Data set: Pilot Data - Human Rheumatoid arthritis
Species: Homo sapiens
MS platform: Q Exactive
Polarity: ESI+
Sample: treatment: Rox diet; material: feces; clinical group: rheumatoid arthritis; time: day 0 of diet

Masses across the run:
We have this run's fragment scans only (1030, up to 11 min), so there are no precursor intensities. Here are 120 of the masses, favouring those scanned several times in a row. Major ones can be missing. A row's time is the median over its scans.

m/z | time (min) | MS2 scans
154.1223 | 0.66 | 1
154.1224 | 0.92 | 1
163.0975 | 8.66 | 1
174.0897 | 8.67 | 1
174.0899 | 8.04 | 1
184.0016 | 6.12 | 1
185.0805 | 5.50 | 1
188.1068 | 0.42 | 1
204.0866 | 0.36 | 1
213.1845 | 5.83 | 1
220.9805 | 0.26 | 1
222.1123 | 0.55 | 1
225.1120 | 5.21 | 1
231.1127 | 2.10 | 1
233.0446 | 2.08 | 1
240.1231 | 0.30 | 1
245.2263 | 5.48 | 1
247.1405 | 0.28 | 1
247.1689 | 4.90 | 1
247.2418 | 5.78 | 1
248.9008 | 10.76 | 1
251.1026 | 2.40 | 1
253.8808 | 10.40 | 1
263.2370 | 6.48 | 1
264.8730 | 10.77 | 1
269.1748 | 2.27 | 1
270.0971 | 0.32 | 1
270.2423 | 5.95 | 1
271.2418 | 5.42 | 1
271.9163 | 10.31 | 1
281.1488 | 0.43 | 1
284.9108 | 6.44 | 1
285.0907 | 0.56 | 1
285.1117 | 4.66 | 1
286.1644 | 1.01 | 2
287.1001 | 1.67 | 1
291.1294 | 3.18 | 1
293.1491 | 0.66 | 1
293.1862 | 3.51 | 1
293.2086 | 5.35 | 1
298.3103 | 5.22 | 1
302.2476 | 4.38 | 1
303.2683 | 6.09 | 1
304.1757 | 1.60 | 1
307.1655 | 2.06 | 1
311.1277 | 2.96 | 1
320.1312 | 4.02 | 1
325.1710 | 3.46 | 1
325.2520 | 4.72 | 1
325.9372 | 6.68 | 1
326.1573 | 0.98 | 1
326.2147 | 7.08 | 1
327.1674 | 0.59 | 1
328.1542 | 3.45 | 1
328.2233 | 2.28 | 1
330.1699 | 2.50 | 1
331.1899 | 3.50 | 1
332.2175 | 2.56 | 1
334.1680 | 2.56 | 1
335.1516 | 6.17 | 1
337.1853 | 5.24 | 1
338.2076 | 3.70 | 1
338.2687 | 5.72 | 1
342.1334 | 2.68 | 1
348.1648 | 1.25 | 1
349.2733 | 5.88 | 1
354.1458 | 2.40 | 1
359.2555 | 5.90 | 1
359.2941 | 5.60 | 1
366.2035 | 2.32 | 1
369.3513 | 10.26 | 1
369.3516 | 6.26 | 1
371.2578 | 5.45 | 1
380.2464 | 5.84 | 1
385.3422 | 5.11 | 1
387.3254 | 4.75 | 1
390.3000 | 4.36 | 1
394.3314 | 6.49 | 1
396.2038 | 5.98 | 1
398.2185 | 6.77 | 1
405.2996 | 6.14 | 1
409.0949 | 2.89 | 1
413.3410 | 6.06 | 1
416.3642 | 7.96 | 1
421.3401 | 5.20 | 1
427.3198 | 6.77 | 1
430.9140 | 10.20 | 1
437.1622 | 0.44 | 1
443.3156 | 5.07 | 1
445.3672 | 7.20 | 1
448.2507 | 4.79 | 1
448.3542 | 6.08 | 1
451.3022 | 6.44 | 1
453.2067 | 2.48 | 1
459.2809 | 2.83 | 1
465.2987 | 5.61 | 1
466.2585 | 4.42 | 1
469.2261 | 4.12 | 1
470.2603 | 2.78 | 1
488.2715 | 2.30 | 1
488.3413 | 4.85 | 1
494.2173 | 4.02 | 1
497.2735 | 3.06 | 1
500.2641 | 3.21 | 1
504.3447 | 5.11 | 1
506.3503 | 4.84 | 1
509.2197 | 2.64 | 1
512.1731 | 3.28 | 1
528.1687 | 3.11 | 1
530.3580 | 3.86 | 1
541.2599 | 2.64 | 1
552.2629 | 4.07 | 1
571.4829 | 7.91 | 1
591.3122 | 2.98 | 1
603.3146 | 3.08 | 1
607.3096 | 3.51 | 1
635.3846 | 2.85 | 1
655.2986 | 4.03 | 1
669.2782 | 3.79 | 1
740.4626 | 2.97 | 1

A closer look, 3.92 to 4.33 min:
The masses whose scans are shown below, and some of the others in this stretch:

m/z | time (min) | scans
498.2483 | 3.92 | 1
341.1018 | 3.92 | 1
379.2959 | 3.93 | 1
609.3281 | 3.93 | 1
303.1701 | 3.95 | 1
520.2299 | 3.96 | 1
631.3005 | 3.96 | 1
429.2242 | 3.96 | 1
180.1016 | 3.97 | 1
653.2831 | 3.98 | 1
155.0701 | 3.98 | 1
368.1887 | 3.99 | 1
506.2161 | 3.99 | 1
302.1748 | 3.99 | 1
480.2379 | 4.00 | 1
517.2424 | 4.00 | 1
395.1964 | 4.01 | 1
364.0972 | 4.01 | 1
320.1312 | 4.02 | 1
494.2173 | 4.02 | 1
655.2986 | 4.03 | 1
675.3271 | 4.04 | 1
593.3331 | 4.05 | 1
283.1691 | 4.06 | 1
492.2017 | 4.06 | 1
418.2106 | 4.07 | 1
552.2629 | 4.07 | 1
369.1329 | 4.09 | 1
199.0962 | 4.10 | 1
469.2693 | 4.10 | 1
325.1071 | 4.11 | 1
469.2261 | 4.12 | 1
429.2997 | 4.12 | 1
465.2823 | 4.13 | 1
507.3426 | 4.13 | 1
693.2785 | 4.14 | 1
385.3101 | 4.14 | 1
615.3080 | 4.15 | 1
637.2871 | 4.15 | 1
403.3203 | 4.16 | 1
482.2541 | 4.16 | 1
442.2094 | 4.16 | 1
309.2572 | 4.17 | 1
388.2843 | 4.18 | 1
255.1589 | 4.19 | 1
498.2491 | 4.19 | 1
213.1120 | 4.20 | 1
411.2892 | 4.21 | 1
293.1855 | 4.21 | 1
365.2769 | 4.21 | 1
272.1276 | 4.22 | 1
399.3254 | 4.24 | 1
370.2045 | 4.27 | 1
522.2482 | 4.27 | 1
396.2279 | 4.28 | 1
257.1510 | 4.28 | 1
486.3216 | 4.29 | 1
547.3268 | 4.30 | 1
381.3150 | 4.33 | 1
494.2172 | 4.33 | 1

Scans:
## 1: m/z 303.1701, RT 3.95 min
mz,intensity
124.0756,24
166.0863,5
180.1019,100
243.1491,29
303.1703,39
The ion is C17H23N2O3+. Estimated probability 0.97.
Peaks:
- 124.0756 C7H10NO+ (C10H13NO2 lost)
- 166.0863 C9H12NO2+ (C8H11NO lost)
- 180.1019 C10H14NO2+ (C7H9NO lost)
- 243.1491 C15H19N2O+ (C2H4O2 lost)
- 303.1703 precursor

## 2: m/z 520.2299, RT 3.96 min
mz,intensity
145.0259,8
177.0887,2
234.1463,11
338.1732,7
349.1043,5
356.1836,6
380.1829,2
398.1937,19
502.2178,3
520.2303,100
Best ion formula, uncertain: C28H35NNaO7+. Estimated probability 0.56.
Peaks:
- 145.0259 C7H6NaO2+
- 177.0887 C9H14NaO2+
- 234.1463 C12H21NNaO2+
- 338.1732 C19H25NNaO3+ (C9H10O4 lost)
- 349.1043 C19H18NaO5+ (C9H17NO2 lost)
- 356.1836 C19H27NNaO4+ (C9H8O3 lost)
- 380.1829 C21H27NNaO4+ (C7H8O3 lost)
- 398.1937 C21H29NNaO5+ (C7H6O2 lost)
- 520.2303 precursor

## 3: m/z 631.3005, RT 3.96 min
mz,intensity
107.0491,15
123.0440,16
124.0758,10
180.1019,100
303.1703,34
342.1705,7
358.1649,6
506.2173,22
Best ion formula, uncertain: C36H43N2O8+. Estimated probability 0.60.
Peaks:
- 107.0491 C7H7O+
- 123.0440 C7H7O2+
- 124.0758 C7H10NO+
- 180.1019 C10H14NO2+
- 303.1703 C17H23N2O3+
- 342.1705 C20H24NO4+
- 358.1649 C20H24NO5+
- 506.2173 C29H32NO7+ (C7H11NO lost)

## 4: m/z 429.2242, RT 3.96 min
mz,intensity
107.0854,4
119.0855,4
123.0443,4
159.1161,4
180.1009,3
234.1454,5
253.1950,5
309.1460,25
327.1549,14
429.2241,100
Best ion formula, uncertain: C23H34NaO6+. Estimated probability 0.66.
Peaks:
- 107.0854 C8H11+
- 119.0855 C9H11+
- 123.0443 C7H7O2+
- 159.1161 C12H15+
- 253.1950 C19H25+ (C4H9NaO6 lost)
- 309.1460 C18H22NaO3+ (C5H12O3 lost)
- 429.2241 precursor

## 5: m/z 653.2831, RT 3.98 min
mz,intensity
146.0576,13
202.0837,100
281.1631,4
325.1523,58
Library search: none. Formula candidates: C36H42N2NaO8+ 0.24.

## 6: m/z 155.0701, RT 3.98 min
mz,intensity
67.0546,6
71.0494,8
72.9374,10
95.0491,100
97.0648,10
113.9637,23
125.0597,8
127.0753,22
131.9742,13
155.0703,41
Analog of 3,4-Dimethoxy-5-hydroxybenzaldehyde (COc1cc(C=O)cc(O)c1OC); mass difference -27.9949, -CO. So [M+H]+ of C8H10O3. Treat the relationship as a lead only.
Peaks:
- 67.0546 C5H7+ (C3H4O3 lost)
- 95.0491 C6H7O+ (C2H4O2 lost)
- 127.0753 C7H11O2+ (CO lost)
- 155.0703 precursor

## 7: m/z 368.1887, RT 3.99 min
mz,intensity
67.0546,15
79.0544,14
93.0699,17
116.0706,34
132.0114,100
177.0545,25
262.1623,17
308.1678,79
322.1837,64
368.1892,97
Ion C19H30NO4S+, likely [M+H]+ of C19H29NO4S; structure open. Estimated probability 0.90.
Peaks:
- 67.0546 C5H7+
- 79.0544 C6H7+
- 93.0699 C7H9+
- 116.0706 C5H10NO2+
- 132.0114 C4H6NO2S+
- 177.0545 C10H9O3+ (C9H21NOS lost)
- 262.1623 C16H24NS+ (C3H6O4 lost)
- 308.1678 C17H26NO2S+ (C2H4O2 lost)
- 322.1837 C18H28NO2S+ (CH2O2 lost)
- 368.1892 precursor

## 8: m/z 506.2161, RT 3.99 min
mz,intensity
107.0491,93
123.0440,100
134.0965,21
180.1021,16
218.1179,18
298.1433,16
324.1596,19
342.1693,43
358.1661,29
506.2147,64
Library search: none. Formula candidates: C29H32NO7+ 0.64; C21H36N3O9S+ 0.12. Top candidate: [M+H]+ of C29H31NO7. Assuming C29H32NO7+: fragment formulas: 358.1661 C20H24NO5+, 342.1693 C20H24NO4+, 324.1596 C20H22NO3+, 298.1433 C18H20NO3+, 218.1179 C13H16NO2+, 180.1021 C10H14NO2+, 134.0965 C9H12N+, 123.0440 C7H7O2+, 107.0491 C7H7O+.

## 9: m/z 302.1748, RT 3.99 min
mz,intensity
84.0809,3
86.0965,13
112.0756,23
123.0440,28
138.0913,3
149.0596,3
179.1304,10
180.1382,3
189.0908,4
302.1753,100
Ion C18H24NO3+, likely [M+H]+ of C18H23NO3; structure open. Estimated probability 0.95.
Structure candidates for C18H23NO3 [M+H]+, most likely first:
- O=C(C=CC=CCCc1ccc(O)c(O)c1)N1CCCCC1 (in silico) (0.19)
- not listed (0.81)
Peaks:
- 84.0809 C5H10N+
- 86.0965 C5H12N+
- 112.0756 C6H10NO+ (C12H14O2 lost)
- 123.0440 C7H7O2+ (C11H17NO lost)
- 138.0913 C8H12NO+ (C10H12O2 lost)
- 149.0596 C9H9O2+ (C9H15NO lost)
- 179.1304 C11H17NO+•
- 180.1382 C11H18NO+ (C7H6O2 lost)
- 189.0908 C12H13O2+ (C6H11NO lost)
- 302.1753 precursor

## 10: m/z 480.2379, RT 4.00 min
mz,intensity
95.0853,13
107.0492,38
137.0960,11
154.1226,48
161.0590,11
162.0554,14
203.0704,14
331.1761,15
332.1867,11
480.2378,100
Best ion formula, uncertain: C28H34NO6+. Estimated probability 0.82.
Structure candidates for C28H33NO6 [M+H]+, most likely first:
- CC1=CCC(=O)OC23C(=O)NC(Cc4ccc(O)cc4)C2C(C)C2(C)OC2C3C=CCC(C)C1=O (0.15)
- Cytochalasin Z26, CC1=CC2C=CCC(C)C(=O)C(C)C=COC(=O)OC23C(=O)NC(Cc2ccc(O)cc2)C3C1C (0.10)
- CC1C=CC(=O)OC23C(=O)NC(Cc4ccc(O)cc4)C2C(C)C2(C)OC2C3C=CCC(C)C1=O (0.07)
- not listed (0.68)
Peaks:
- 95.0853 C7H11+
- 107.0492 C7H7O+
- 137.0960 C9H13O+
- 154.1226 C9H16NO+
- 161.0590 C10H9O2+
- 162.0554 C9H8NO2+
- 203.0704 C12H11O3+
- 332.1867 C19H26NO4+ (C9H8O2 lost)
- 480.2378 precursor

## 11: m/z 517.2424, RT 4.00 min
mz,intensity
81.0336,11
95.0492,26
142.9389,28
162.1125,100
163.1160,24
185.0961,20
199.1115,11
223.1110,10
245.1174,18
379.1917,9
Best ion formula, uncertain: C28H37O9+. This scan alone may not settle the call. Much of the strong signal is not assigned to this ion.

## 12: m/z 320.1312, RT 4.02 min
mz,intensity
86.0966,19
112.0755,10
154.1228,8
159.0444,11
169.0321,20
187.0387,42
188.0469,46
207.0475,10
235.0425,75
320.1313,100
Ion C17H22NO3S+, likely [M+H]+ of C17H21NO3S; structure open. Estimated probability 0.96.
Peaks:
- 86.0966 C5H12N+
- 112.0755 C6H10NO+
- 154.1228 C9H16NO+ (C8H6O2S lost)
- 159.0444 C10H7O2+ (C7H15NOS lost)
- 169.0321 C8H9O2S+ (C9H13NO lost)
- 187.0387 C11H7O3+ (C6H15NS lost)
- 188.0469 C11H8O3+•
- 207.0475 C11H11O2S+ (C6H11NO lost)
- 235.0425 C12H11O3S+ (C5H11N lost)
- 320.1313 precursor

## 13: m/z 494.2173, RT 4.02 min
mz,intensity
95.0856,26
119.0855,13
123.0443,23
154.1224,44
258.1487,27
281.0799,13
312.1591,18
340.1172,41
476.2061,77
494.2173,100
Best ion formula, uncertain: C28H32NO7+. Estimated probability 0.85.
Peaks:
- 95.0856 C7H11+
- 119.0855 C9H11+
- 123.0443 C7H7O2+
- 154.1224 C9H16NO+
- 258.1487 C16H20NO2+
- 281.0799 C17H13O4+
- 312.1591 C19H22NO3+ (C9H10O4 lost)
- 340.1172 C19H18NO5+ (C9H14O2 lost)
- 476.2061 C28H30NO6+ (H2O lost)
- 494.2173 precursor

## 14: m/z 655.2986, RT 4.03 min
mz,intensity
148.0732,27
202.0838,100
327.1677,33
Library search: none. Formula candidates: C36H44N2NaO8+ 0.19.

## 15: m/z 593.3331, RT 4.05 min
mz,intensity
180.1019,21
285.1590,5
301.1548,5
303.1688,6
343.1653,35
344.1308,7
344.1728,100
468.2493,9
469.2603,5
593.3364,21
[M+H]+ of C33H44N4O6; best candidate, uncertain: Urobilinogen, CCC1=C(C)C(Cc2[nH]c(Cc3[nH]c(CC4NC(=O)C(C)=C4CC)c(C)c3CCC(=O)O)c(CCC(=O)O)c2C)NC1=O. Estimated probability 0.60.
Structure candidates for C33H44N4O6 [M+H]+, most likely first:
- Urobilinogen, CCC1=C(C)C(Cc2[nH]c(Cc3[nH]c(CC4NC(=O)C(C)=C4CC)c(C)c3CCC(=O)O)c(CCC(=O)O)c2C)NC1=O (0.60)
- CCC=C(C)C(Cc1[nH]c(C=C2N=C(CC3NC(=O)C(C)=C3CC)C(C)=C2CCC(=O)O)c(CCC(=O)O)c1C)NC=O (0.05)
- not listed (0.35)
Peaks:
- 180.1019 C10H14NO2+
- 285.1590 C17H21N2O2+
- 301.1548 C17H21N2O3+
- 343.1653 C19H23N2O4+
- 344.1728 C19H24N2O4+•
- 468.2493 C26H34N3O5+ (C7H11NO lost)
- 593.3364 precursor

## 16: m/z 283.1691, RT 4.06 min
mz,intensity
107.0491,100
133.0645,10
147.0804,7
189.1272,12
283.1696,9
The ion is C19H23O2+. Estimated probability 1.00.
Structure candidates for C19H24O3 [M+H-H2O]+, most likely first:
- Centrolobol, Oc1ccc(CCCCC(O)CCc2ccc(O)cc2)cc1 (0.10)
- not listed (0.90)
Peaks:
- 107.0491 C7H7O+ (C12H16O lost)
- 133.0645 C9H9O+ (C10H14O lost)
- 147.0804 C10H11O+ (C9H12O lost)
- 189.1272 C13H17O+ (C6H6O lost)
- 283.1696 precursor

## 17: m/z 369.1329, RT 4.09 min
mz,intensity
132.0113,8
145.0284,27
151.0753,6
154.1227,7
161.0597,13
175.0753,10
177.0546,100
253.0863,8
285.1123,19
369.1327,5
[M+H]+, C21H20O6, COc1cc(C=CC(=O)CC(=O)C=Cc2ccc(O)c(OC)c2)ccc1O, curcumin [level 2] The isomer COc1cc(C=CC(=O)C=C(O)C=Cc2ccc(O)c(OC)c2)ccc1O fits about as well.
Peaks:
- 145.0284 C9H5O2+
- 151.0753 C9H11O2+
- 161.0597 C10H9O2+
- 175.0753 C11H11O2+ (C10H10O4 lost)
- 177.0546 C10H9O3+ (C11H12O3 lost)
- 253.0863 C16H13O3+ (C5H8O3 lost)
- 285.1123 C17H17O4+ (C4H4O2 lost)
- 369.1327 precursor

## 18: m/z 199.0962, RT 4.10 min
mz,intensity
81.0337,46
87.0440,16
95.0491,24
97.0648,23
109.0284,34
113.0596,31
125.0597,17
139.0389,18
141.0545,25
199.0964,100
Ion C10H15O4+, likely [M+H]+ of C10H14O4; structure open. Estimated probability 0.75.
Structure candidates for C10H14O4 [M+H]+, most likely first:
- 2-[5-(methoxymethyl)furan-2-yl]-1,3-dioxane, COCc1ccc(C2OCCCO2)o1 (0.21)
- not listed (0.79)
Peaks:
- 81.0337 C5H5O+ (C5H10O3 lost)
- 87.0440 C4H7O2+ (C6H8O2 lost)
- 95.0491 C6H7O+ (C4H8O3 lost)
- 97.0648 C6H9O+ (C4H6O3 lost)
- 109.0284 C6H5O2+ (C4H10O2 lost)
- 113.0596 C6H9O2+ (C4H6O2 lost)
- 125.0597 C7H9O2+ (C3H6O2 lost)
- 139.0389 C7H7O3+ (C3H8O lost)
- 141.0545 C7H9O3+ (C3H6O lost)
- 199.0964 precursor

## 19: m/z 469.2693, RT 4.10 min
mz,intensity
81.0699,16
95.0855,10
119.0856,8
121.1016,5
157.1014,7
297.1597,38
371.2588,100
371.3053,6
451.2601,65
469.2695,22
The ion is C27H37N2O5+. Estimated probability 0.94.
Peaks:
- 81.0699 C6H9+
- 95.0855 C7H11+
- 119.0856 C9H11+
- 121.1016 C9H13+
- 157.1014 C12H13+
- 297.1597 C18H21N2O2+ (C9H16O3 lost)
- 371.2588 C24H35O3+ (C3H2N2O2 lost)
- 451.2601 C27H35N2O4+ (H2O lost)
- 469.2695 precursor

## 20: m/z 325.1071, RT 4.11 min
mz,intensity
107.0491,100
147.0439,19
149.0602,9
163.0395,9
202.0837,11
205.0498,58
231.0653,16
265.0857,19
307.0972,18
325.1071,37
The ion is C19H17O5+. Estimated probability 1.00.
Peaks:
- 107.0491 C7H7O+
- 147.0439 C9H7O2+ (C10H10O3 lost)
- 149.0602 C9H9O2+ (C10H8O3 lost)
- 163.0395 C9H7O3+ (C10H10O2 lost)
- 205.0498 C11H9O4+ (C8H8O lost)
- 231.0653 C13H11O4+ (C6H6O lost)
- 265.0857 C17H13O3+ (C2H4O2 lost)
- 307.0972 C19H15O4+ (H2O lost)
- 325.1071 precursor

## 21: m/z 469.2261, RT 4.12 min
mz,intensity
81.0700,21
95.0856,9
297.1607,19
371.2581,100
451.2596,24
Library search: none. Formula candidates: C25H33N4O3S+ 0.11. By mass alone: 95.0856 C7H11+, 81.0700 C6H9+.

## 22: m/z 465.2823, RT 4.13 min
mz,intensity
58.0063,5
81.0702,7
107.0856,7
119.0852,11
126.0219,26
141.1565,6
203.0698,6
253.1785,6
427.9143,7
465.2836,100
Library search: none. No formula scored well. By mass alone: 119.0852 C9H11+, 107.0856 C8H11+, 81.0702 C6H9+.

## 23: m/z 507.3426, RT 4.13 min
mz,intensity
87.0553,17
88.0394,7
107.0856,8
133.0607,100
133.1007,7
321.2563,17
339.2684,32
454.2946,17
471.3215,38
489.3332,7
[M+H]+ of C28H46N2O6: Asn-UDCA, CC(CCC(=O)NC(CC(N)=O)C(=O)O)C1CCC2C3C(O)CC4CC(O)CCC4(C)C3CCC12C, or an isomer much like it. Estimated probability 0.92. Class: Steroids and steroid derivatives.
Peaks:
- 87.0553 C3H7N2O+
- 88.0394 C3H6NO2+
- 107.0856 C8H11+
- 133.0607 C4H9N2O3+
- 133.1007 C10H13+
- 339.2684 C24H35O+ (C4H12N2O5 lost)
- 454.2946 C28H40NO4+ (2 H2O + NH3 lost)
- 471.3215 C28H43N2O4+ (2 H2O lost)
- 489.3332 C28H45N2O5+ (H2O lost)

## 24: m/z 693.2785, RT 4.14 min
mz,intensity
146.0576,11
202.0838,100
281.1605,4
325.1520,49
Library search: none. Formula candidates: C38H42N2NaO9+ 0.09.

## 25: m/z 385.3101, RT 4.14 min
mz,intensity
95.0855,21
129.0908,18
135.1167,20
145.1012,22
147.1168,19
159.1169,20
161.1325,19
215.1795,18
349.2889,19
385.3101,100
Level 3: related to the [M+H-H2O]+ ion of 24-oxocholesterol (LMST01010133), CC(C)C(=O)CCC(C)C1CCC2C3CC=C4CC(O)CCC4(C)C3CCC12C, with +O -CH2 (+1.9793 Da). Ion formula C26H41O2+. The link is tentative.
Peaks:
- 95.0855 C7H11+
- 129.0908 C7H13O2+
- 135.1167 C10H15+
- 145.1012 C11H13+
- 147.1168 C11H15+
- 159.1169 C12H15+
- 161.1325 C12H17+
- 215.1795 C16H23+ (C10H18O2 lost)
- 385.3101 precursor

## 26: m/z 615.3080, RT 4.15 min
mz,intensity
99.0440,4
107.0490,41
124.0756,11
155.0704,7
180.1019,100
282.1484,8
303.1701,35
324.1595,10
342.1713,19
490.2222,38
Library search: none. No formula scored well. By mass alone: 155.0704 C8H11O3+, 124.0756 C7H10NO+, 107.0490 C7H7O+.

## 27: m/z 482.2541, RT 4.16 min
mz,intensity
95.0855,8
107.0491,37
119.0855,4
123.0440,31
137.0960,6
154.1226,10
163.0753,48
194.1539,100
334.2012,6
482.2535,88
Best ion formula, uncertain: C28H36NO6+. Estimated probability 0.54.
Peaks:
- 95.0855 C7H11+
- 107.0491 C7H7O+
- 119.0855 C9H11+
- 123.0440 C7H7O2+
- 137.0960 C9H13O+
- 154.1226 C9H16NO+
- 163.0753 C10H11O2+
- 194.1539 C12H20NO+
- 334.2012 C19H28NO4+ (C9H8O2 lost)
- 482.2535 precursor

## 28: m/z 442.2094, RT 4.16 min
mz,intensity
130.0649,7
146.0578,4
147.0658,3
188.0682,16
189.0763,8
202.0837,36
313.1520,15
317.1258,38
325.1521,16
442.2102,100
Ion C25H29N3NaO3+, likely [M+Na]+ of C25H29N3O3; structure open. Estimated probability 0.76.
Peaks:
- 130.0649 C9H8N+
- 146.0578 C7H9NNaO+
- 188.0682 C9H11NNaO2+
- 189.0763 C9H12NNaO2+•
- 202.0837 C10H13NNaO2+
- 313.1520 C16H22N2NaO3+ (C9H7N lost)
- 317.1258 C18H18N2NaO2+ (C7H11NO lost)
- 325.1521 C17H22N2NaO3+ (C8H7N lost)
- 442.2102 precursor

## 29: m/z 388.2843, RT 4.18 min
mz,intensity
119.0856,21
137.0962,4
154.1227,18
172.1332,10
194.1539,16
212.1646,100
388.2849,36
The ion is C24H38NO3+. Estimated probability 0.99.
Peaks:
- 119.0856 C9H11+
- 137.0962 C9H13O+
- 154.1227 C9H16NO+
- 172.1332 C9H18NO2+
- 194.1539 C12H20NO+ (C12H18O2 lost)
- 212.1646 C12H22NO2+ (C12H16O lost)
- 388.2849 precursor

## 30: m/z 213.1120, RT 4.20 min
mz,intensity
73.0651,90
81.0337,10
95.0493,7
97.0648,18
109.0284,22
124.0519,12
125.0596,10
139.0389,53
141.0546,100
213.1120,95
The ion is C11H17O4+. Estimated probability 0.99.
Peaks:
- 73.0651 C4H9O+ (C7H8O3 lost)
- 81.0337 C5H5O+ (C6H12O3 lost)
- 95.0493 C6H7O+ (C5H10O3 lost)
- 97.0648 C6H9O+ (C5H8O3 lost)
- 109.0284 C6H5O2+ (C5H12O2 lost)
- 124.0519 C7H8O2+•
- 125.0596 C7H9O2+ (C4H8O2 lost)
- 139.0389 C7H7O3+ (C4H10O lost)
- 141.0546 C7H9O3+ (C4H8O lost)
- 213.1120 precursor

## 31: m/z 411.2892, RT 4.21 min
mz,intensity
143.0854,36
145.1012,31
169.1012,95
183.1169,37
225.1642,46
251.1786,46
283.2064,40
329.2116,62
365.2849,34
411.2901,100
The ion is C27H39O3+. Estimated probability 0.99.
Peaks:
- 143.0854 C11H11+
- 145.1012 C11H13+
- 169.1012 C13H13+
- 183.1169 C14H15+
- 225.1642 C17H21+ (C10H18O3 lost)
- 251.1786 C19H23+ (C8H16O3 lost)
- 283.2064 C20H27O+ (C7H12O2 lost)
- 329.2116 C21H29O3+ (C6H10 lost)
- 365.2849 C26H37O+ (CH2O2 lost)
- 411.2901 precursor

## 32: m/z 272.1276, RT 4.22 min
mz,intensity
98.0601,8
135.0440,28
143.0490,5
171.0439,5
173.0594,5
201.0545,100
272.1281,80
[M+H]+ of C16H17NO3. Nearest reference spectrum Piperyline, C(C=Cc1ccc2c(c1)OCO2)=CC(=O)N1CCCC1; the fit is partial, so an isomer is as likely.
Peaks:
- 98.0601 C5H8NO+ (C11H10O2 lost)
- 135.0440 C8H7O2+ (C8H11NO lost)
- 143.0490 C10H7O+ (C6H11NO2 lost)
- 171.0439 C11H7O2+ (C5H11NO lost)
- 173.0594 C11H9O2+ (C5H9NO lost)
- 201.0545 C12H9O3+ (C4H9N lost)
- 272.1281 precursor

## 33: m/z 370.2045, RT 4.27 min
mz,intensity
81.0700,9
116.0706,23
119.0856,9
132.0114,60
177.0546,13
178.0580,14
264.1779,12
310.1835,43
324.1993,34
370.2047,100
Ion C19H32NO4S+, likely [M+H]+ of C19H31NO4S; structure open. Estimated probability 0.87. Class: Carboxylic acids and derivatives.
Peaks:
- 81.0700 C6H9+
- 116.0706 C5H10NO2+
- 119.0856 C9H11+
- 132.0114 C4H6NO2S+
- 177.0546 C10H9O3+
- 264.1779 C16H26NS+ (C3H6O4 lost)
- 310.1835 C17H28NO2S+ (C2H4O2 lost)
- 324.1993 C18H30NO2S+ (CH2O2 lost)
- 370.2047 precursor

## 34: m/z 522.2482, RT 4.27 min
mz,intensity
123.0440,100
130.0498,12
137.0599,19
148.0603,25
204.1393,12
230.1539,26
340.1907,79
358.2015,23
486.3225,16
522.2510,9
Best ion formula, uncertain: C30H36NO7+. Estimated probability 0.70.
Peaks:
- 123.0440 C7H7O2+
- 130.0498 C5H8NO3+
- 137.0599 C8H9O2+
- 148.0603 C5H10NO4+
- 230.1539 C15H20NO+
- 340.1907 C21H26NO3+ (C9H10O4 lost)
- 358.2015 C21H28NO4+ (C9H8O3 lost)
- 522.2510 precursor

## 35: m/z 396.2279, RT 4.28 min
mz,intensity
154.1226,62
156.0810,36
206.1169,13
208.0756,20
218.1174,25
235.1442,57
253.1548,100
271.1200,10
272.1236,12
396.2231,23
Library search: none. Formula candidates: C23H30N3O3+ 0.77. Top candidate: [M+H]+ of C23H29N3O3. Assuming C23H30N3O3+: fragments: 253.1548 C13H21N2O3+, 235.1442 C13H19N2O2+, 218.1174 C13H16NO2+, 208.0756 C14H10NO+, 206.1169 C12H16NO2+, 156.0810 C11H10N+, 154.1226 C9H16NO+.

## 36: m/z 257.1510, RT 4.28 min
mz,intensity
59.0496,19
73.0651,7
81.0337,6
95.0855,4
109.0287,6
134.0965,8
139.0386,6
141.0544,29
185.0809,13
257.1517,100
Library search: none. No formula scored well. By mass alone: 141.0544 C7H9O3+, 134.0965 C9H12N+, 109.0287 C6H5O2+, 95.0855 C7H11+, 81.0337 C5H5O+, 73.0651 C4H9O+, 59.0496 C3H7O+.

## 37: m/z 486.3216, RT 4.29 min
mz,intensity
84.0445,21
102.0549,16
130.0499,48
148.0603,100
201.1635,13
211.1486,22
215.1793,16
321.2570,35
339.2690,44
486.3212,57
The ion is C29H44NO5+. Estimated probability 1.00.
Peaks:
- 84.0445 C4H6NO+
- 102.0549 C4H8NO2+
- 130.0499 C5H8NO3+
- 148.0603 C5H10NO4+
- 201.1635 C15H21+
- 211.1486 C16H19+
- 215.1793 C16H23+
- 321.2570 C24H33+ (C5H11NO5 lost)
- 339.2690 C24H35O+ (C5H9NO4 lost)
- 486.3212 precursor

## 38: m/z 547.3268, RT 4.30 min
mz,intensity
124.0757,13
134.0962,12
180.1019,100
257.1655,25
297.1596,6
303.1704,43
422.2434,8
Best ion formula, uncertain: C32H43N4O4+. Estimated probability 0.58.
Peaks:
- 124.0757 C7H10NO+
- 134.0962 C9H12N+
- 180.1019 C10H14NO2+
- 257.1655 C16H21N2O+
- 297.1596 C18H21N2O2+
- 303.1704 C17H23N2O3+
- 422.2434 C25H32N3O3+ (C7H11NO lost)

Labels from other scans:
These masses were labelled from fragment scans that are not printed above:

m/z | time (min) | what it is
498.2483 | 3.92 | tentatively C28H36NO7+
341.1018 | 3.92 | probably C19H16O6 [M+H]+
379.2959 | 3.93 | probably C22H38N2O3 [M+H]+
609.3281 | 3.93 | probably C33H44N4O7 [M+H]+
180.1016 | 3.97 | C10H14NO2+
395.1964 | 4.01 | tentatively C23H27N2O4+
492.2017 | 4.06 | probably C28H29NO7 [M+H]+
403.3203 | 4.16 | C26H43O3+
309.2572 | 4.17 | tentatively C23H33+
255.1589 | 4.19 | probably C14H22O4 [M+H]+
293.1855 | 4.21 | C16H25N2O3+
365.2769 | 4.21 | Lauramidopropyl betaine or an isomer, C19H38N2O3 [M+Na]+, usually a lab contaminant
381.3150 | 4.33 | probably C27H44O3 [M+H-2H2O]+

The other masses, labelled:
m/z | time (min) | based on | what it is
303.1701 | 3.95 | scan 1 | C17H23N2O3+
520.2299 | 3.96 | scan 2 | tentatively C28H35NNaO7+
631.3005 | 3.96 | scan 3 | tentatively C36H43N2O8+
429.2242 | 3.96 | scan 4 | tentatively C23H34NaO6+
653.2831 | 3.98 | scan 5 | unlabelled
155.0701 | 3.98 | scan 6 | probably C8H10O3 [M+H]+
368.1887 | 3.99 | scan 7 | probably C19H29NO4S [M+H]+
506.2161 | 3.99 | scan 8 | unlabelled
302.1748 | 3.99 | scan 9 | probably C18H23NO3 [M+H]+
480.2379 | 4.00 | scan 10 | tentatively C28H34NO6+
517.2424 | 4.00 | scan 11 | tentatively C28H37O9+ (the spectrum may be mixed)
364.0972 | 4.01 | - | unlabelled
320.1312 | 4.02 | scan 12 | probably C17H21NO3S [M+H]+
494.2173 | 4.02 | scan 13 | tentatively C28H32NO7+
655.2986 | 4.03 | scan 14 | unlabelled
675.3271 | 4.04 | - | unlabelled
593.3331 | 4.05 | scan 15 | tentatively Urobilinogen, C33H44N4O6 [M+H]+
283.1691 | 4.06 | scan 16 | C19H23O2+
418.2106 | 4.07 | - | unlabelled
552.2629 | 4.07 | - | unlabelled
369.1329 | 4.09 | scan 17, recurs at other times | putatively curcumin or an isomer, C21H20O6 [M+H]+ (perhaps background, or a peak's tail)
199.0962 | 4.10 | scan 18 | probably C10H14O4 [M+H]+
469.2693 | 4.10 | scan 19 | C27H37N2O5+
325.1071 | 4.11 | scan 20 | C19H17O5+
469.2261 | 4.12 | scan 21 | unlabelled
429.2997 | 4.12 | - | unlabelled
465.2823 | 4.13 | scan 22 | unlabelled
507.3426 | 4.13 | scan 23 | Asn-UDCA or an isomer, C28H46N2O6 [M+H]+
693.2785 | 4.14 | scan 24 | unlabelled
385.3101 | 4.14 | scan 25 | C26H41O2+
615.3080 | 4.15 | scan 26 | unlabelled
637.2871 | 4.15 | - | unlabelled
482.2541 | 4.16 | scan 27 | tentatively C28H36NO6+
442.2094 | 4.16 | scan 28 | probably C25H29N3O3 [M+Na]+
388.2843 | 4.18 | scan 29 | C24H38NO3+
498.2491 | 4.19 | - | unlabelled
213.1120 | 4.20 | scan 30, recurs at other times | C11H17O4+ (perhaps background, or a peak's tail)
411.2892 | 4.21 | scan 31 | C27H39O3+
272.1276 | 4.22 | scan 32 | tentatively Piperyline or an isomer, C16H17NO3 [M+H]+
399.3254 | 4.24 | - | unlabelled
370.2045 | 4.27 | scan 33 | probably C19H31NO4S [M+H]+
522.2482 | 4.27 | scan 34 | tentatively C30H36NO7+
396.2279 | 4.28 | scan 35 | unlabelled
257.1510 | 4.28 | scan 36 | unlabelled
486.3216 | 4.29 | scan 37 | C29H44NO5+
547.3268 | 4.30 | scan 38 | tentatively C32H43N4O4+
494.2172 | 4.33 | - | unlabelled